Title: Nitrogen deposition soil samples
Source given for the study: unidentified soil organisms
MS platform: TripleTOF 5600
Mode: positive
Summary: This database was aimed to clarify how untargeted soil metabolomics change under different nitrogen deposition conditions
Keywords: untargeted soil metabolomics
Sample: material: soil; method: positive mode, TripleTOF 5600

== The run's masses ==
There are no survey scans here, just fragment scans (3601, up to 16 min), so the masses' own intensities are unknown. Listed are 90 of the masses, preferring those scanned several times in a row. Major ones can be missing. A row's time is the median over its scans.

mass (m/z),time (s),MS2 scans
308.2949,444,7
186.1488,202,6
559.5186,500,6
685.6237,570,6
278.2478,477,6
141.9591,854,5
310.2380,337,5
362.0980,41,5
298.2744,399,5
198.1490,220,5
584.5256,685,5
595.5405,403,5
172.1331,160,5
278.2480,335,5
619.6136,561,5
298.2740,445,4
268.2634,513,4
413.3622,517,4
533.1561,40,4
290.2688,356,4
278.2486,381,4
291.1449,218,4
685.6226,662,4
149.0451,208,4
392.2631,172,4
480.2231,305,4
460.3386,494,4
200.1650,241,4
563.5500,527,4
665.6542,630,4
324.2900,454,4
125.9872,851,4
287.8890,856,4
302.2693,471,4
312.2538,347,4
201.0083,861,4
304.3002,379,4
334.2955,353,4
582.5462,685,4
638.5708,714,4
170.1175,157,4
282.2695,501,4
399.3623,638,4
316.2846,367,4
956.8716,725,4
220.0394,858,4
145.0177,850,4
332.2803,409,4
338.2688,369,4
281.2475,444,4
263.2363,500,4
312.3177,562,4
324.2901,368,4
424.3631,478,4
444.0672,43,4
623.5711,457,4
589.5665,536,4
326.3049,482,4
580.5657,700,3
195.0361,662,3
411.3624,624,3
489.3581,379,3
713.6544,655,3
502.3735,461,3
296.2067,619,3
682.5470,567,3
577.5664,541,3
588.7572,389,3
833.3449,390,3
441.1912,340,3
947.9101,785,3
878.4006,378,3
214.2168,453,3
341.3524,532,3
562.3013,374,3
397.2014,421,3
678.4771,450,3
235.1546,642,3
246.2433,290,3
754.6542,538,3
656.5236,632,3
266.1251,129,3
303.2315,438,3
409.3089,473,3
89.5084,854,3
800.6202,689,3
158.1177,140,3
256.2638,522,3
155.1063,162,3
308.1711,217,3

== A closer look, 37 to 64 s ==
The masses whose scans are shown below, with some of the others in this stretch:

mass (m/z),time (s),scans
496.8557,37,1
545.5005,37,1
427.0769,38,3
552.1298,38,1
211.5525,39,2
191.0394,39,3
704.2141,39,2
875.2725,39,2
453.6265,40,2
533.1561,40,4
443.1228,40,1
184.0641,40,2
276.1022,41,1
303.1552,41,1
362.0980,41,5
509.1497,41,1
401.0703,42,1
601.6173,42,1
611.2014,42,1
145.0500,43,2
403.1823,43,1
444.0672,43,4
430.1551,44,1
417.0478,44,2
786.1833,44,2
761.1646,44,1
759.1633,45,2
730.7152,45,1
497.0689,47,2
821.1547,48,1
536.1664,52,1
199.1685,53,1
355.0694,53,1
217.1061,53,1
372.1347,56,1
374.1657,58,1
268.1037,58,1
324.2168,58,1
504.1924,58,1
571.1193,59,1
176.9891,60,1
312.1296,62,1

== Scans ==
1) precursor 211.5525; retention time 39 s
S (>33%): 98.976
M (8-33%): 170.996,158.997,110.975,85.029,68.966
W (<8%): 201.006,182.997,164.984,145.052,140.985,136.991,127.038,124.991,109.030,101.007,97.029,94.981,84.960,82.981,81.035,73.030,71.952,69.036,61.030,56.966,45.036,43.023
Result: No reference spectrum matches. No confident formula.

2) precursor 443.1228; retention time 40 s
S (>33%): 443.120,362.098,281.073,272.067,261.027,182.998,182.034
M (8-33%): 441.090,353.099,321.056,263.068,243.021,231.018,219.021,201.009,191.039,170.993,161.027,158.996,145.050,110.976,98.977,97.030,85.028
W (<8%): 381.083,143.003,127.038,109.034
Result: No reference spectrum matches. Tentative formulas, best first: C17H23N4O8S+ 0.10. Precursor loses C6H10O5 to 281.073.

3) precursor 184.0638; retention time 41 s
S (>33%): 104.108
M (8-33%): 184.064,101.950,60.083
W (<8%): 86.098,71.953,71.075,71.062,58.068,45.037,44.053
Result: Tentatively choline sulfate, C[N+](C)(C)CCOS(=O)(=O)[O-] (C5H14NO4S, [M]+). (p = 0.69). Class: Organic sulfuric acids and derivatives.
Peaks: 86.098: C5H12N+ (H2O4S lost); 104.108: C5H14NO+ (SO3 lost); 184.064: precursor
Ranked candidates for C5H13NO4S [M]+: choline sulfate, C[N+](C)(C)CCOS(=O)(=O)[O-] 69%; not listed 31%

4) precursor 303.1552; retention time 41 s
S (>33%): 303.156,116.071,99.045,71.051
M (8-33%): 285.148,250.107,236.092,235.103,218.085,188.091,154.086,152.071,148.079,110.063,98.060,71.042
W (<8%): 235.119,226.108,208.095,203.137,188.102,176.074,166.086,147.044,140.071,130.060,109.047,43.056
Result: Tentatively Mycosporine glutaminol, COC1=C(NC(CO)CCC(N)=O)CC(O)(CO)CC1=O (C13H22N2O6, [M+H]+). (p = 0.60). Class: Carboxylic acids and derivatives.
Peaks: 98.060: C5H8NO+; 99.045: C5H7O2+; 116.071: C5H10NO2+; 140.071: C7H10NO2+; 147.044: C9H7O2+; 152.071: C8H10NO2+; 154.086: C8H12NO2+; 166.086: C9H12NO2+; 188.091: C8H14NO4+; 226.108: C11H16NO4+ (C2H7NO2 lost); 235.119: C10H19O6+ (C3H4N2 lost); 236.092: C12H14NO4+; 250.107: C13H16NO4+ (2 H2O + NH3 lost); 285.148: C13H21N2O5+ (H2O lost); 303.156: precursor
Ranked candidates for C13H22N2O6 [M+H]+: Mycosporine glutaminol, COC1=C(NC(CO)CCC(N)=O)CC(O)(CO)CC1=O 60%; Mycosporine-ornithine, COC1=C(NCCCC(N)C(=O)O)CC(O)(CO)CC1=O 7%; not listed 33%

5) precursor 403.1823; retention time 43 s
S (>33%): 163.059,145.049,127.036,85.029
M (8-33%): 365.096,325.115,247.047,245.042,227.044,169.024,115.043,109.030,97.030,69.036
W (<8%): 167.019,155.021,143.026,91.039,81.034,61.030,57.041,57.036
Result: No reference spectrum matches. No confident formula. By mass alone: 97.030 C5H5O2+, 85.029 C4H5O2+, 61.030 C2H5O2+.

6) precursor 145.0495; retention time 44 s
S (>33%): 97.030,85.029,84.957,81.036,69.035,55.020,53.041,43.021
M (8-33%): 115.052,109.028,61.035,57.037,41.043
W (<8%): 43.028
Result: Ion formula C6H9O4+; adduct and structure open. A better scan would help confirm this. Much of the strong signal is not assigned to this ion.

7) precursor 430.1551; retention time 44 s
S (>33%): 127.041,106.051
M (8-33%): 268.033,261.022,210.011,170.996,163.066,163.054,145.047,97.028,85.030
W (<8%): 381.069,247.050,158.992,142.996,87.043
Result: Tentative composition C15H28NO13+. (p = 0.81).
Peaks: 85.030: C4H5O2+; 97.028: C5H5O2+; 106.051: C3H8NO3+; 158.992: C5H3O6+; 163.054: C13H7+; 268.033: C7H10NO10+

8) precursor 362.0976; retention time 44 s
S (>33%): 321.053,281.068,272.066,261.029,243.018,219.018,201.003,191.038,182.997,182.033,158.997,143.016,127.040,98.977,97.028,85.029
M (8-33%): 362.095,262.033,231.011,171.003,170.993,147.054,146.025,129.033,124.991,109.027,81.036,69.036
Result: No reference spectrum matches. No confident formula. Precursor loses C6H12O6 to 182.033. By mass alone: 85.029 C4H5O2+.

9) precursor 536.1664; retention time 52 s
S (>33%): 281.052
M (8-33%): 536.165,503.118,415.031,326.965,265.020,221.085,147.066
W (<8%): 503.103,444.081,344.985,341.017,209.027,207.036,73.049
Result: Reads as siloxane background ion. (p = 0.95)

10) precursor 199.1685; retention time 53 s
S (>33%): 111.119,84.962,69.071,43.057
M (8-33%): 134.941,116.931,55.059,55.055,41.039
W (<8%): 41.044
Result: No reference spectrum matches. No confident formula. By mass alone: 69.071 C5H9+, 55.055 C4H7+, 41.039 C3H5+.

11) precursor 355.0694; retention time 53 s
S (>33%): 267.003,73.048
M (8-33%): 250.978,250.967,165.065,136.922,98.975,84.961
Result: Reads as siloxane background ion. (p = 0.95)

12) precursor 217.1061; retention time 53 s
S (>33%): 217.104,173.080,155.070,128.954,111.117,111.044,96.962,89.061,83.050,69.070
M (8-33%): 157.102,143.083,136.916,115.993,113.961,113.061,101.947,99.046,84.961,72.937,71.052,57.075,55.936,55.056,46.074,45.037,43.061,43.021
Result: Tentatively Azimexon, CC(C)(N1CC1C#N)N1CC1C(N)=O (C9H14N4O, [M+Na]+).

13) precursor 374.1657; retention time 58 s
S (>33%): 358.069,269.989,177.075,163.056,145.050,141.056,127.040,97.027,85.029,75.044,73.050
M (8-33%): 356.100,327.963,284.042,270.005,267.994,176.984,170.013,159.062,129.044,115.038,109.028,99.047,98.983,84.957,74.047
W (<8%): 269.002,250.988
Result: Likely formula C13H24O11 ([M+NH4]+, ion C13H28NO11+). Much of the strong signal is not assigned to this ion.

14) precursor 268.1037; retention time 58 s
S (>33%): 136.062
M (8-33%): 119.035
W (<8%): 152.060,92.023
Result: Likely Adenosine, Nc1ncnc2c1ncn2C1OC(CO)C(O)C1O (C10H13N5O4, [M+H]+). (p = 0.75).
Peaks: 136.062: C5H6N5+ protonated adenine
Ranked candidates for C10H13N5O4 [M+H]+: Adenosine, Nc1ncnc2c1ncn2C1OC(CO)C(O)C1O 75%; not listed 25%

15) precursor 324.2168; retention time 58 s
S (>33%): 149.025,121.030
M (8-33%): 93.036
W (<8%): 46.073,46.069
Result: Likely formula C18H26O4 ([M+NH4]+, ion C18H30NO4+). (p = 0.71). Class: Benzene and substituted derivatives. A better scan would help confirm this.
Peaks: 149.025: C8H5O3+

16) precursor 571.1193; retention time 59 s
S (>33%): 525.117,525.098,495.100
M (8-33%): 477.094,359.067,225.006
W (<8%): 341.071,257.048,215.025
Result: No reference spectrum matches. Tentative formulas, best first: C24H24N2NaO13+ 0.08. Precursor loses CH2O2 to 525.117.

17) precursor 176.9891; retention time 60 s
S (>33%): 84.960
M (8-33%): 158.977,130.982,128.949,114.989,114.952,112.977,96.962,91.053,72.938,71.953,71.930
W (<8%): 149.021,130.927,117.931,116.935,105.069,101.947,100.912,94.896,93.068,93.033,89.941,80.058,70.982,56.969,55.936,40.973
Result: Reads as inorganic or metal-containing ion. (p = 0.80)

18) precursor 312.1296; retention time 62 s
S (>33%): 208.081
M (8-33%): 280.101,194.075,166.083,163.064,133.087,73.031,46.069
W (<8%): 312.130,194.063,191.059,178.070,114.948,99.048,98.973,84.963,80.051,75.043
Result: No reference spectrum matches. Tentative formulas, best first: C15H22NO4S+ 0.12. By mass alone: 80.051 C5H6N+.

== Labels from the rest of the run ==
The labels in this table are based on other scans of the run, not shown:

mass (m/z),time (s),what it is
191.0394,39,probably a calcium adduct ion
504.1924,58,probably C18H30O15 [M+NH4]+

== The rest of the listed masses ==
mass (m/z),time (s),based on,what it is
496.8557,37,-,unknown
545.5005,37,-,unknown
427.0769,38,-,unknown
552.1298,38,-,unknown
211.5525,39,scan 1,unknown
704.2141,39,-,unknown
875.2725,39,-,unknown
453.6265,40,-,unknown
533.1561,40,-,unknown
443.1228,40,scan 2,unknown
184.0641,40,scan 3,"tentatively choline sulfate, C5H14NO4S [M]+"
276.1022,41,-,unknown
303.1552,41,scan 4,"tentatively Mycosporine glutaminol, C13H22N2O6 [M+H]+"
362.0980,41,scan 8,unknown
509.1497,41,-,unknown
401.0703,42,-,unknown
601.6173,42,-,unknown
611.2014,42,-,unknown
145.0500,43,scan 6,probably C6H9O4+ (the spectrum may be mixed)
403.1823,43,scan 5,unknown
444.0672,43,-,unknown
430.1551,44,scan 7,tentatively C15H28NO13+
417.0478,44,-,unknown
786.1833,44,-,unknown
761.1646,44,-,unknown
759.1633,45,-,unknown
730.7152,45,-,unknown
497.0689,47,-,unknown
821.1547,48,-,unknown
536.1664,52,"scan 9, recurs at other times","probably a siloxane background ion (perhaps background, or a peak's tail)"
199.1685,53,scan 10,unknown
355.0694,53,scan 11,probably a siloxane background ion
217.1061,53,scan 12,"tentatively Azimexon, C9H14N4O [M+Na]+"
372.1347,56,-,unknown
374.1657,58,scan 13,probably C13H24O11 [M+NH4]+ (the spectrum may be mixed)
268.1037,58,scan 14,"likely Adenosine, C10H13N5O4 [M+H]+"
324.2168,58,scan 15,probably C18H26O4 [M+NH4]+
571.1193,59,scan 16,unknown
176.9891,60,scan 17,probably an inorganic or metal-containing ion
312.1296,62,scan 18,unknown